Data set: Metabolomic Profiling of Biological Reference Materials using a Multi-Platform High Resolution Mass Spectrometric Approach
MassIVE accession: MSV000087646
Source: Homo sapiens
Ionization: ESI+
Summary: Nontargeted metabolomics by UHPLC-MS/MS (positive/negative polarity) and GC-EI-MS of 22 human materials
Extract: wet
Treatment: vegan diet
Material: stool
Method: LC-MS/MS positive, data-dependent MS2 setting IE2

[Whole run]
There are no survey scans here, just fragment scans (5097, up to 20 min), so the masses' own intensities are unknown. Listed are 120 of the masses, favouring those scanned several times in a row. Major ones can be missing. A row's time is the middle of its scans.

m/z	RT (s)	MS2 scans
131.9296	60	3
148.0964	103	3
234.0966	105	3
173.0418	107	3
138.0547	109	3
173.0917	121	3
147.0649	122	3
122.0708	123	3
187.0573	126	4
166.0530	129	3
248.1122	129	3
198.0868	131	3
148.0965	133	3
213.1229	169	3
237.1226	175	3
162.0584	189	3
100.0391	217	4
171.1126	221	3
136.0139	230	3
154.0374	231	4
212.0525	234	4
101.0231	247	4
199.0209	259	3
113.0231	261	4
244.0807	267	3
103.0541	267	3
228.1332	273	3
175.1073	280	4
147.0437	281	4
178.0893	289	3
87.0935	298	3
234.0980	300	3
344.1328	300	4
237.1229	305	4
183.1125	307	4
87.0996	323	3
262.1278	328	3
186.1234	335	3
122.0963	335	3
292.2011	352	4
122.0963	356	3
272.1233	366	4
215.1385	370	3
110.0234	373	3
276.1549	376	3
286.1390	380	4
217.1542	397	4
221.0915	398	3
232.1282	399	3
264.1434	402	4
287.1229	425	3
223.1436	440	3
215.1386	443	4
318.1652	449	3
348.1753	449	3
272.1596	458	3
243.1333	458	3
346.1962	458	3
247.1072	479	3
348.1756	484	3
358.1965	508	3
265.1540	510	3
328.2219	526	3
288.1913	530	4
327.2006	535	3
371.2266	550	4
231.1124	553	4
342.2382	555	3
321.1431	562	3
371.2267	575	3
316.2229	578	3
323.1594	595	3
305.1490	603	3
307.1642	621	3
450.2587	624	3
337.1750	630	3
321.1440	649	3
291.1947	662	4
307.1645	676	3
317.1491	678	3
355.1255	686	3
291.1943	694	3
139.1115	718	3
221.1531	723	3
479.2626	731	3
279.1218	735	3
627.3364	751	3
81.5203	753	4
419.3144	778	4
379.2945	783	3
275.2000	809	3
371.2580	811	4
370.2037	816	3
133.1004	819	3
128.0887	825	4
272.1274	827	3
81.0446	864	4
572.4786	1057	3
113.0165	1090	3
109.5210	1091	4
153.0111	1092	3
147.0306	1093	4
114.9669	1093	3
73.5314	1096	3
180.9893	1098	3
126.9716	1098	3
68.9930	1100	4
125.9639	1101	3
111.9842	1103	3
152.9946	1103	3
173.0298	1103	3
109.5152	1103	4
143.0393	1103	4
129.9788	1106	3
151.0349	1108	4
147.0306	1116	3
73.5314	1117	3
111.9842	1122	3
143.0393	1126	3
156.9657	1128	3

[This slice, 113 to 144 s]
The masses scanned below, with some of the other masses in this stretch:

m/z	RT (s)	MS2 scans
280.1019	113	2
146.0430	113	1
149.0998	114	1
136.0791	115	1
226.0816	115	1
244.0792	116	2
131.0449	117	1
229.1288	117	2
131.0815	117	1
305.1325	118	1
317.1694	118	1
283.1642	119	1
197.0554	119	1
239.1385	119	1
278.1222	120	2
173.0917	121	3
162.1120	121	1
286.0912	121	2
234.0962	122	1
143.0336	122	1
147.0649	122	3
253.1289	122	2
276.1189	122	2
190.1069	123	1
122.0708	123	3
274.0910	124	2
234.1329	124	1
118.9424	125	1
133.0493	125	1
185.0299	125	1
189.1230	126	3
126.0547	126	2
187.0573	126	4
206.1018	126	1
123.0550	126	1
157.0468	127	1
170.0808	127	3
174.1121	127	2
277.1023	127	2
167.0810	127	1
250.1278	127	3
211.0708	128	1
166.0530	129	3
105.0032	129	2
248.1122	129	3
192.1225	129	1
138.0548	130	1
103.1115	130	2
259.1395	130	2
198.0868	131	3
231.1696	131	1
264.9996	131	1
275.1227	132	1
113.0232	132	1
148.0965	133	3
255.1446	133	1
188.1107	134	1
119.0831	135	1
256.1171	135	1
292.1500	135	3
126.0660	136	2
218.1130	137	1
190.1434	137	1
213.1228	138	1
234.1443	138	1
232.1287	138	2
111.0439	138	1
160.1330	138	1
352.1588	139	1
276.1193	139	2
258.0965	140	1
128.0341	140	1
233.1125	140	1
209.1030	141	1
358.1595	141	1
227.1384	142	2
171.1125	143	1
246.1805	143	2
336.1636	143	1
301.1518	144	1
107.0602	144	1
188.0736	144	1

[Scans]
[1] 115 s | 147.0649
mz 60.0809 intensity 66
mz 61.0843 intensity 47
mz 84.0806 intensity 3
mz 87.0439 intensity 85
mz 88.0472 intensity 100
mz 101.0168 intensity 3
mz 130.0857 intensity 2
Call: Likely formula C6H10O4 ([M+H]+, ion C6H11O4+).

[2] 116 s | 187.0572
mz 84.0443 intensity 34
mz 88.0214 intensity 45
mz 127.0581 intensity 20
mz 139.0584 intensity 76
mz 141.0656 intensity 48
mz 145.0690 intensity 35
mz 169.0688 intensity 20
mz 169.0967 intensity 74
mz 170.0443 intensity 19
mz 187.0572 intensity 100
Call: Best ion formula, uncertain: C6H12NaO5+. Another ion of the same compound would help confirm this.

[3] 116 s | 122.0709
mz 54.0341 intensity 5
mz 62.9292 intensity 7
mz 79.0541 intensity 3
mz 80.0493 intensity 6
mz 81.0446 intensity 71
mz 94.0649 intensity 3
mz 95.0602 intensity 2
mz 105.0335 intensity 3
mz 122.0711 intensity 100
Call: Composition C6H8N3+; not identified further.
Peaks:
- 54.0341 = C3H4N+
- 80.0493 = C5H6N+
- 81.0446 = C4H5N2+
- 122.0711 = C6H8N3+ precursor

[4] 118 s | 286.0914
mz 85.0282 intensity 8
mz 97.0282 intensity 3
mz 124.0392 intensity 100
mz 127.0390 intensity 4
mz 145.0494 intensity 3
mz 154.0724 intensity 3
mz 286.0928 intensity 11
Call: Composition C12H16NO7+; not identified further.
Peaks:
- 85.0282 = C4H5O2+
- 124.0392 = C6H6NO2+
- 286.0928 = C12H16NO7+ precursor

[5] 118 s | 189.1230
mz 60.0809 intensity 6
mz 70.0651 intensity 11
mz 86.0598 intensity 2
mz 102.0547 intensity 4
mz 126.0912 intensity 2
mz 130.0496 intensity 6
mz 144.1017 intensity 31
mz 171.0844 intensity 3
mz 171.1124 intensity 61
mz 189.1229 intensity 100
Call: Likely formula C8H16N2O3 ([M+H]+, ion C8H17N2O3+). Likely class: Carboxylic acids and derivatives.
Peaks:
- 60.0809 = C3H10N+
- 70.0651 = C4H8N+
- 102.0547 = C4H8NO2+
- 130.0496 = C5H8NO3+
- 144.1017 = C7H14NO2+
- 171.1124 = C8H15N2O2+
- 189.1229 = C8H17N2O3+ precursor

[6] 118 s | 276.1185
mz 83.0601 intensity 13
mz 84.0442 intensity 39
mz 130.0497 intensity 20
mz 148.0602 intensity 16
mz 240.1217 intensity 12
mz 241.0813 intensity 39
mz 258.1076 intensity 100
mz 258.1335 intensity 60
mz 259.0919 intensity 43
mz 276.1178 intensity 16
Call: Tentatively Gln-Glu, NC(=O)CCC(N)C(=O)NC(CCC(=O)O)C(=O)O or a related isomer (C10H17N3O6, [M+H]+). Likely class: Carboxylic acids and derivatives.
Peaks:
- 83.0601 = C4H7N2+
- 84.0442 = C4H6NO+
- 130.0497 = C5H8NO3+
- 148.0602 = C5H10NO4+
- 241.0813 = C10H13N2O5+
- 258.1076 = C10H16N3O5+
- 259.0919 = C10H15N2O6+
- 276.1178 = C10H18N3O6+ precursor

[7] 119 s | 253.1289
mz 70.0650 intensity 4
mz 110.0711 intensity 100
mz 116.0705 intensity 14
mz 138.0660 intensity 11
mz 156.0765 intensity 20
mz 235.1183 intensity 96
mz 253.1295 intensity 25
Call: Tentatively Histidylproline, NC(Cc1c[nH]cn1)C(=O)N1CCCC1C(=O)O or a related isomer (C11H16N4O3, [M+H]+). Likely class: Carboxylic acids and derivatives.
Peaks:
- 110.0711 = C5H8N3+
- 116.0705 = C5H10NO2+
- 138.0660 = C6H8N3O+
- 156.0765 = C6H10N3O2+
- 235.1183 = C11H15N4O2+
- 253.1295 = C11H17N4O3+ precursor

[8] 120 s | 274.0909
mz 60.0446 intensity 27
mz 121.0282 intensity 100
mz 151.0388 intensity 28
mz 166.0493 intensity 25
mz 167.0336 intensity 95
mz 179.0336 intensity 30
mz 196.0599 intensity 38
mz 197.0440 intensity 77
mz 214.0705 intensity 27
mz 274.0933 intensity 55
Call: Likely formula C11H19NO9 ([M+H-2H2O]+, ion C11H16NO7+). Likely class: Organooxygen compounds.
Peaks:
- 60.0446 = C2H6NO+
- 121.0282 = C7H5O2+
- 151.0388 = C8H7O3+
- 166.0493 = C8H8NO3+
- 167.0336 = C8H7O4+
- 179.0336 = C9H7O4+
- 196.0599 = C9H10NO4+
- 197.0440 = C9H9O5+
- 214.0705 = C9H12NO5+
- 274.0933 = C11H16NO7+ precursor

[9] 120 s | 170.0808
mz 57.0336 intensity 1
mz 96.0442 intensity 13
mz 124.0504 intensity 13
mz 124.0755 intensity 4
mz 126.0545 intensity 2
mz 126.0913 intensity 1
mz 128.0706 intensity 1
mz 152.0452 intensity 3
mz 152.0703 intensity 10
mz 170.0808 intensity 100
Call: Composition C8H12NO3+; not identified further. Possibly formed in the source.
Peaks:
- 57.0336 = C3H5O+
- 96.0442 = C5H6NO+
- 124.0755 = C7H10NO+
- 126.0913 = C7H12NO+
- 128.0706 = C6H10NO2+
- 152.0703 = C8H10NO2+
- 170.0808 = C8H12NO3+ precursor

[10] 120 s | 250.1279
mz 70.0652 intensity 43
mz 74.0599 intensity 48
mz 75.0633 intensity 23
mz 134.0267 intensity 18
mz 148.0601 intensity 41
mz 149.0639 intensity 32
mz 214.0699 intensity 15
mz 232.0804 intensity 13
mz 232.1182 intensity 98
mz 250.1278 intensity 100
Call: Likely formula C10H19NO6 ([M+H]+, ion C10H20NO6+).
Peaks:
- 70.0652 = C4H8N+
- 74.0599 = C3H8NO+
- 148.0601 = C5H10NO4+
- 232.1182 = C10H18NO5+
- 250.1278 = C10H20NO6+ precursor

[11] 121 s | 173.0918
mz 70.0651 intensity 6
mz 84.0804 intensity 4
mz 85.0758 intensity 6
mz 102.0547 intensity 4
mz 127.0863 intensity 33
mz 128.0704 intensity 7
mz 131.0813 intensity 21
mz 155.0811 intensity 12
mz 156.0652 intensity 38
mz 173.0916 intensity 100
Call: Composition C7H13N2O3+; not identified further.
Peaks:
- 70.0651 = C4H8N+
- 84.0804 = C5H10N+
- 85.0758 = C4H9N2+
- 102.0547 = C4H8NO2+
- 127.0863 = C6H11N2O+
- 128.0704 = C6H10NO2+
- 131.0813 = C5H11N2O2+
- 155.0811 = C7H11N2O2+
- 156.0652 = C7H10NO3+
- 173.0916 = C7H13N2O3+ precursor

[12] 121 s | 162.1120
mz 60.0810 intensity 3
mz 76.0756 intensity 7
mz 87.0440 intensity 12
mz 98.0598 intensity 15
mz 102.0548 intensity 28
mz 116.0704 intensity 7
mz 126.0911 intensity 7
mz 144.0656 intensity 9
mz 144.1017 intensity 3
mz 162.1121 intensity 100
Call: Composition C7H16NO3+; not identified further.
Peaks:
- 60.0810 = C3H10N+
- 76.0756 = C3H10NO+
- 87.0440 = C4H7O2+
- 98.0598 = C5H8NO+
- 102.0548 = C4H8NO2+
- 116.0704 = C5H10NO2+
- 126.0911 = C7H12NO+
- 144.1017 = C7H14NO2+
- 162.1121 = C7H16NO3+ precursor

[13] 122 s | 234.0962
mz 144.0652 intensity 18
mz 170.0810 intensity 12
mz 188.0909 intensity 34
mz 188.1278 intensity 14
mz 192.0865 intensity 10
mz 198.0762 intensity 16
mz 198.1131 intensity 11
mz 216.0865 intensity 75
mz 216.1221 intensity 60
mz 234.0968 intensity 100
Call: Tentatively CC(NC(C=O)C(O)C(O)C(O)CO)C(=O)O or a related isomer (C9H17NO7, [M+H-H2O]+).
Peaks:
- 144.0652 = C6H10NO3+
- 170.0810 = C8H12NO3+
- 188.0909 = C8H14NO4+
- 192.0865 = C7H14NO5+
- 198.0762 = C9H12NO4+
- 216.0865 = C9H14NO5+
- 234.0968 = C9H16NO6+ precursor
Ranked candidates for C9H17NO7 [M+H-H2O]+:
- CC(NC(C=O)C(O)C(O)C(O)CO)C(=O)O (0.34)
- other (0.66)

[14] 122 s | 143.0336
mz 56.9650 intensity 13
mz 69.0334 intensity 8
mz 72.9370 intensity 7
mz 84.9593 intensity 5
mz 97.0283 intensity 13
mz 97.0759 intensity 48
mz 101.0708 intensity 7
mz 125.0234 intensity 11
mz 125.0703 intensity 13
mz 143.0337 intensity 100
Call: Losses from the precursor: H2O to 125.0234, CH2O2 to 97.0283, C2H2O3 to 69.0334. By mass alone: 125.0234 C6H5O3+, 97.0283 C5H5O2+, 69.0334 C4H5O+.

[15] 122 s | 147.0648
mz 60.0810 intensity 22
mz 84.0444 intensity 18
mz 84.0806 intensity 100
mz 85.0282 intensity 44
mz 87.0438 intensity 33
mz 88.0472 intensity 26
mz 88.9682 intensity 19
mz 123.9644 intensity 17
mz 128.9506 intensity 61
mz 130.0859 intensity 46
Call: Losses from the precursor: C2H4O2 to 87.0438. By mass alone: 87.0438 C4H7O2+, 85.0282 C4H5O2+, 84.0806 C5H10N+, 84.0444 C4H6NO+. Often a marker: 85.0282 (the acylcarnitine marker), 84.0806 (lysine or pipecolate immonium), 84.0444 (glutamate or glutamine fragment); isomers are possible.

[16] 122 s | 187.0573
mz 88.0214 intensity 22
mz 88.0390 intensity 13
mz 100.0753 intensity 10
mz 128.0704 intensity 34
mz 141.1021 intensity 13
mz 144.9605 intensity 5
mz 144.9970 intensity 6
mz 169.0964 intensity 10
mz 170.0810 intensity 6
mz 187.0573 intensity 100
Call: Best ion formula, uncertain: C6H12NaO5+. Another ion of the same compound would help confirm this.

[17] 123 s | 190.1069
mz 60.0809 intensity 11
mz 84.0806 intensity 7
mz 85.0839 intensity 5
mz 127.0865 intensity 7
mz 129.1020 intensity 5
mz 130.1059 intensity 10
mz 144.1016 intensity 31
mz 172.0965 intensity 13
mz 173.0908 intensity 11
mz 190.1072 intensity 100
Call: Composition C8H16NO4+; not identified further. Likely class: Carboxylic acids and derivatives.
Peaks:
- 60.0809 = C3H10N+
- 84.0806 = C5H10N+
- 144.1016 = C7H14NO2+
- 172.0965 = C8H14NO3+
- 190.1072 = C8H16NO4+ precursor

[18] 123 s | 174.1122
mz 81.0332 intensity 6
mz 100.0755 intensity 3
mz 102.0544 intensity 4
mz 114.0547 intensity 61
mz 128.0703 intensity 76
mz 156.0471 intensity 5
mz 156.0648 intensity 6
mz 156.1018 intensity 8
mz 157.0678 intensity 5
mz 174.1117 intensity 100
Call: Likely formula C8H15NO3 ([M+H]+, ion C8H16NO3+).
Peaks:
- 81.0332 = C5H5O+
- 100.0755 = C5H10NO+
- 102.0544 = C4H8NO2+
- 114.0547 = C5H8NO2+
- 128.0703 = C6H10NO2+
- 156.1018 = C8H14NO2+
- 174.1117 = C8H16NO3+ precursor

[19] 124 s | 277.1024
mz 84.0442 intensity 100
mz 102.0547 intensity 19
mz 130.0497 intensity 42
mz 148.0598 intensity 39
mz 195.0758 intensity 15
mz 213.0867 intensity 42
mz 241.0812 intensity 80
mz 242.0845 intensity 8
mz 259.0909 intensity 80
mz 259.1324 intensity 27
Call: Likely formula C10H16N2O7 ([M+H]+, ion C10H17N2O7+). Likely class: Carboxylic acids and derivatives.
Peaks:
- 84.0442 = C4H6NO+
- 102.0547 = C4H8NO2+
- 130.0497 = C5H8NO3+
- 148.0598 = C5H10NO4+
- 195.0758 = C9H11N2O3+
- 213.0867 = C9H13N2O4+
- 241.0812 = C10H13N2O5+
Ranked candidates for C10H16N2O7 [M+H]+:
- Glu-glu, NC(CCC(=O)O)C(=O)NC(CCC(=O)O)C(=O)O (0.19)
- .gamma.-Glutamyl-L-glutamic Acid, NC(CCC(=O)NC(CCC(=O)O)C(=O)O)C(=O)O (0.04)
- other (0.77)

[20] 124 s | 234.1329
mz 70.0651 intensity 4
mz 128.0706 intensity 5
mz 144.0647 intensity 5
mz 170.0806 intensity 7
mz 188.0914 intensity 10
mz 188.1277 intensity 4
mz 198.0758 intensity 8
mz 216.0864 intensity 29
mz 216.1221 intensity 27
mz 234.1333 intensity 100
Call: Likely formula C10H19NO5 ([M+H]+, ion C10H20NO5+).
Peaks:
- 70.0651 = C4H8N+
- 128.0706 = C6H10NO2+
- 144.0647 = C6H10NO3+
- 170.0806 = C8H12NO3+
- 188.0914 = C8H14NO4+
- 188.1277 = C9H18NO3+
- 216.1221 = C10H18NO4+
- 234.1333 = C10H20NO5+ precursor

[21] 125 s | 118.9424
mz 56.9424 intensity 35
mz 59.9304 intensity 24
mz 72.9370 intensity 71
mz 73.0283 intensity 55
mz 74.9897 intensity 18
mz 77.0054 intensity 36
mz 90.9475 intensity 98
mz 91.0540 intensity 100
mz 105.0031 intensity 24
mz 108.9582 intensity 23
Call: Reads as inorganic or metal-containing ion.

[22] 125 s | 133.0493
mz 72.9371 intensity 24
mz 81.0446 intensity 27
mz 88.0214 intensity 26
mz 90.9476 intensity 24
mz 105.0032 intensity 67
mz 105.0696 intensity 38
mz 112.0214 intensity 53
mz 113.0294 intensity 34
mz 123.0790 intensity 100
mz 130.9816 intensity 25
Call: Likely formula C5H8O4 ([M+H]+, ion C5H9O4+). Much of the strong signal is not assigned to this ion.

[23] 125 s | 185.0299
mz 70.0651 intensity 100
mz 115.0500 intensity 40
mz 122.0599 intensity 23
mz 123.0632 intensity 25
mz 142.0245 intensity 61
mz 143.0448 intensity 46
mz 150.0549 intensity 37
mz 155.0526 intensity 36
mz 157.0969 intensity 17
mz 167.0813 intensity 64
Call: Composition C5H5N4O4+; not identified further. A better scan would help confirm this.

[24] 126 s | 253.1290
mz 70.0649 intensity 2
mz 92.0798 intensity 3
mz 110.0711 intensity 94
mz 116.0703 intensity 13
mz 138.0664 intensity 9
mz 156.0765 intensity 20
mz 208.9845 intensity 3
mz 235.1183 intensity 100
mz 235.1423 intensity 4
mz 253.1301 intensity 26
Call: Tentatively Histidylproline, NC(Cc1c[nH]cn1)C(=O)N1CCCC1C(=O)O or a related isomer (C11H16N4O3, [M+H]+). Likely class: Carboxylic acids and derivatives.
Peaks:
- 110.0711 = C5H8N3+
- 116.0703 = C5H10NO2+
- 138.0664 = C6H8N3O+
- 156.0765 = C6H10N3O2+
- 235.1183 = C11H15N4O2+
- 253.1301 = C11H17N4O3+ precursor

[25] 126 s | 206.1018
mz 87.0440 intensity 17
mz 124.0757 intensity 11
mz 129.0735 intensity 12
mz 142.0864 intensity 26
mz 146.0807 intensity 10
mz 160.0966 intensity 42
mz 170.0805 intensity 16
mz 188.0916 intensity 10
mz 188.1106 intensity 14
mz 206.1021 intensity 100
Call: Likely formula C8H15NO5 ([M+H]+, ion C8H16NO5+). Likely class: Carboxylic acids and derivatives.
Peaks:
- 87.0440 = C4H7O2+
- 124.0757 = C7H10NO+
- 142.0864 = C7H12NO2+
- 146.0807 = C6H12NO3+
- 160.0966 = C7H14NO3+
- 170.0805 = C8H12NO3+
- 188.0916 = C8H14NO4+
- 206.1021 = C8H16NO5+ precursor
Ranked candidates for C8H15NO5 [M+H]+:
- O=C(O)CCCNC(CCO)C(=O)O (in silico) (0.05)
- CC(O)C(NCCCC(=O)O)C(=O)O (in silico) (0.05)
- other (0.90)

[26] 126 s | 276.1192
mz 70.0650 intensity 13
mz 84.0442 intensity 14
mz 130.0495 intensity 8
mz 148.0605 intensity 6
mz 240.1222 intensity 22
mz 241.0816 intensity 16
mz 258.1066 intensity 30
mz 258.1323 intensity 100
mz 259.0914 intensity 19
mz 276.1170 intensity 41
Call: Best ion formula, uncertain: C10H18N3O6+. A better scan would help confirm this.

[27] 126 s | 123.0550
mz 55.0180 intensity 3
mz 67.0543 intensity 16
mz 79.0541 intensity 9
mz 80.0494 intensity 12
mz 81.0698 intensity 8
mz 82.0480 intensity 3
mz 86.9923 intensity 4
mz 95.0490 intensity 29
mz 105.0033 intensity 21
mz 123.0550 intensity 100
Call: Likely formula C6H6N2O ([M+H]+, ion C6H7N2O+).

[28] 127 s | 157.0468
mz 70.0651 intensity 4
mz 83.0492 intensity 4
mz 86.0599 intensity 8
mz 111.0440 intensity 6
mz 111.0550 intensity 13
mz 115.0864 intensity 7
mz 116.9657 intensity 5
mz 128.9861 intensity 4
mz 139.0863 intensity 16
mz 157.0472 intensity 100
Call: By mass alone: 111.0550 C5H7N2O+.

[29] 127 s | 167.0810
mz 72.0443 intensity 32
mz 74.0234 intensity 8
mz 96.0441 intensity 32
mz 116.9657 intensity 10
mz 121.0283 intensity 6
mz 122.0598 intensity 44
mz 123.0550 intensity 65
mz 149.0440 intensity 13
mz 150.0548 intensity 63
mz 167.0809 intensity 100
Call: Composition C8H11N2O2+; not identified further.
Peaks:
- 72.0443 = C3H6NO+
- 74.0234 = C2H4NO2+
- 96.0441 = C5H6NO+
- 121.0283 = C7H5O2+
- 122.0598 = C7H8NO+
- 123.0550 = C6H7N2O+
- 150.0548 = C8H8NO2+
- 167.0809 = C8H11N2O2+ precursor

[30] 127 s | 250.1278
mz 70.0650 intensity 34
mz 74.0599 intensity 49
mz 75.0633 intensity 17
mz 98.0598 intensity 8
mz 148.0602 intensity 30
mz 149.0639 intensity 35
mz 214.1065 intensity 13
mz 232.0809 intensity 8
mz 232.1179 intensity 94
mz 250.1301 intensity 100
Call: Losses from the precursor: H2O to 232.1179, 2 H2O to 214.1065, C6H12O6 to 70.0650. By mass alone: 148.0602 C5H10NO4+, 98.0598 C5H8NO+, 74.0599 C3H8NO+, 70.0650 C4H8N+. Often a marker: 70.0650 (proline immonium); isomers are possible.

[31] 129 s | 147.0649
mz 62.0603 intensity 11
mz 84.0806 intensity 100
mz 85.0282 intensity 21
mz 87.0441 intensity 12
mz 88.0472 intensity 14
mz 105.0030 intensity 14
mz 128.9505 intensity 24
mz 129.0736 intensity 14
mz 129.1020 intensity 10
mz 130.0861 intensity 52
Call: Losses from the precursor: C2H4O2 to 87.0441. By mass alone: 87.0441 C4H7O2+, 85.0282 C4H5O2+, 84.0806 C5H10N+. Often a marker: 84.0806 (lysine or pipecolate immonium); isomers are possible.

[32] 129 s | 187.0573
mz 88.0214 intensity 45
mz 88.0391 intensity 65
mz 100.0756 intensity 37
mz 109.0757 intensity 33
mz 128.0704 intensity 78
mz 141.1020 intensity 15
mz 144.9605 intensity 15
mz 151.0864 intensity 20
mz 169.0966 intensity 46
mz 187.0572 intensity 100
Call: No annotation.

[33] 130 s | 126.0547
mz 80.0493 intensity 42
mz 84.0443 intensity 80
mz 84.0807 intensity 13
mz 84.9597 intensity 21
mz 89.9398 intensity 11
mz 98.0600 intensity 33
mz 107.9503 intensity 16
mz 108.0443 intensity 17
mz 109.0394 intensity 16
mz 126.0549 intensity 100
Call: Composition C6H8NO2+; not identified further.
Peaks:
- 80.0493 = C5H6N+
- 84.0443 = C4H6NO+
- 98.0600 = C5H8NO+
- 108.0443 = C6H6NO+
- 126.0549 = C6H8NO2+ precursor

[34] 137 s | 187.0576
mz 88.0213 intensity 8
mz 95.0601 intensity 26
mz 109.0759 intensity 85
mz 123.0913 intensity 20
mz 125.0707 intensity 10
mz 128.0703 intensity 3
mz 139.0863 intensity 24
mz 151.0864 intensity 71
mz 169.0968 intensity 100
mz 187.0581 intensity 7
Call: By mass alone: 95.0601 C5H7N2+.

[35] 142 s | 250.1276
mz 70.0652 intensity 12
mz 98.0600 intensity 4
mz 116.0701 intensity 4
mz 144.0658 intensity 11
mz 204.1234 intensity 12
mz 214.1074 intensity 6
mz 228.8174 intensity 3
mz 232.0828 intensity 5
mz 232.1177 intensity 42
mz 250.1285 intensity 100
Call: Tentatively O=C(O)C1CCCN1CC(O)C(O)C(O)CO (C10H19NO6, [M+H]+). Likely class: Carboxylic acids and derivatives.
Peaks:
- 70.0652 = C4H8N+
- 98.0600 = C5H8NO+
- 116.0701 = C5H10NO2+
- 144.0658 = C6H10NO3+
- 204.1234 = C9H18NO4+
- 214.1074 = C10H16NO4+
- 232.1177 = C10H18NO5+
- 250.1285 = C10H20NO6+ precursor
Ranked candidates for C10H19NO6 [M+H]+:
- O=C(O)C1CCCN1CC(O)C(O)C(O)CO (0.65)
- O=C(O)CCCC(C(=O)O)N(CCO)CCO (in silico) (0.04)
- CC(CO)(CO)NC(CCCC(=O)O)C(=O)O (in silico) (0.03)
- other (0.28)

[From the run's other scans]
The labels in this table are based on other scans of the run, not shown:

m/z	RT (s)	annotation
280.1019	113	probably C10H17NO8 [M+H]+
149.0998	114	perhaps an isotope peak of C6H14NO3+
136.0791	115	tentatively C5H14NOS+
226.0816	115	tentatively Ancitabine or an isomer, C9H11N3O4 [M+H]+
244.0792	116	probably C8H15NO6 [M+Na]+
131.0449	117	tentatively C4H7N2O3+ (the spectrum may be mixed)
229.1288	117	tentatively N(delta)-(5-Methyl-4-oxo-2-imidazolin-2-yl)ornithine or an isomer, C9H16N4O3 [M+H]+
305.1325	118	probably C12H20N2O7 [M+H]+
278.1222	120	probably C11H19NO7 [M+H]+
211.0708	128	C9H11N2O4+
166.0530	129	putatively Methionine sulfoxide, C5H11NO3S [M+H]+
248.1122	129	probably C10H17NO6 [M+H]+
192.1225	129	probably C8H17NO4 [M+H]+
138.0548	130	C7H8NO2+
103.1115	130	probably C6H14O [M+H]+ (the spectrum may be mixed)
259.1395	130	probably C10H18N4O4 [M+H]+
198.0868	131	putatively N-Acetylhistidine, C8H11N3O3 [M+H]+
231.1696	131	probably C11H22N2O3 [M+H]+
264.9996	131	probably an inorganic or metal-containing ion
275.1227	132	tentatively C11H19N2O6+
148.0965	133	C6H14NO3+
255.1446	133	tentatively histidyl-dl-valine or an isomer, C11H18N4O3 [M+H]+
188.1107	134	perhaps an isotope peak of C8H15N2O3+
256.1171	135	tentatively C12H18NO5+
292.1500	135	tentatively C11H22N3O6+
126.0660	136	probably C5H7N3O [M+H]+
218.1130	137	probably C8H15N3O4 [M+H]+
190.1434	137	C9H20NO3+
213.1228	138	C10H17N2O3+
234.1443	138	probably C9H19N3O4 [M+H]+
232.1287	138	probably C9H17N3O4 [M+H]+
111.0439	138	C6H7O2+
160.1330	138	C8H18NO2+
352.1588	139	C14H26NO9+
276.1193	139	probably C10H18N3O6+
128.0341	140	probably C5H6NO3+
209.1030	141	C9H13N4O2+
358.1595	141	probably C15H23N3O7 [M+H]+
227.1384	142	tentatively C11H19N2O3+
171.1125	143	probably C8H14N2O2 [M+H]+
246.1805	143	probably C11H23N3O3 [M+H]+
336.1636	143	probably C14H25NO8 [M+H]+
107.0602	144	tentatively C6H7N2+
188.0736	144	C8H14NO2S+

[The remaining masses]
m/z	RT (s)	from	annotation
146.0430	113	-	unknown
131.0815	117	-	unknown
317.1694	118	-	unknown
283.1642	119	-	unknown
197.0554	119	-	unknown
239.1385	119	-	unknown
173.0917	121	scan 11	C7H13N2O3+
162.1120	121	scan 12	C7H16NO3+
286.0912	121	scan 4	C12H16NO7+
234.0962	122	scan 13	tentatively CC(NC(C=O)C(O)C(O)C(O)CO)C(=O)O or an isomer, C9H17NO7 [M+H-H2O]+
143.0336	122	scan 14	unknown
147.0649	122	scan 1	probably C6H10O4 [M+H]+
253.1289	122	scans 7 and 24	tentatively Histidylproline or an isomer, C11H16N4O3 [M+H]+
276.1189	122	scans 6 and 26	tentatively Gln-Glu or an isomer, C10H17N3O6 [M+H]+
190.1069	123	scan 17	C8H16NO4+
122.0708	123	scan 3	C6H8N3+
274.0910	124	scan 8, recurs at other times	probably C11H19NO9 [M+H-2H2O]+ (perhaps background, or a peak's tail)
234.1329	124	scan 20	probably C10H19NO5 [M+H]+
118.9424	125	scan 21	probably an inorganic or metal-containing ion
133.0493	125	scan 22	probably C5H8O4 [M+H]+ (the spectrum may be mixed)
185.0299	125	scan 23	probably C5H5N4O4+
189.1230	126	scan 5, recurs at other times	probably C8H16N2O3 [M+H]+ (perhaps background, or a peak's tail)
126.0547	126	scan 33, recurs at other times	C6H8NO2+ (perhaps background, or a peak's tail)
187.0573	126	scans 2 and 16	tentatively C6H12NaO5+
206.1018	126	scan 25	probably C8H15NO5 [M+H]+
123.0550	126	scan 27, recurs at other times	probably C6H6N2O [M+H]+ (perhaps background, or a peak's tail)
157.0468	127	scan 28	unknown
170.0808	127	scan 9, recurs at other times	C8H12NO3+ (perhaps background, or a peak's tail)
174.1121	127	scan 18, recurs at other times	probably C8H15NO3 [M+H]+ (perhaps background, or a peak's tail)
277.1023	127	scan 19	probably C10H16N2O7 [M+H]+
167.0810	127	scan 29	C8H11N2O2+
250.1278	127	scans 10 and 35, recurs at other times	tentatively O=C(O)C1CCCN1CC(O)C(O)C(O)CO, C10H19NO6 [M+H]+ (perhaps background, or a peak's tail)
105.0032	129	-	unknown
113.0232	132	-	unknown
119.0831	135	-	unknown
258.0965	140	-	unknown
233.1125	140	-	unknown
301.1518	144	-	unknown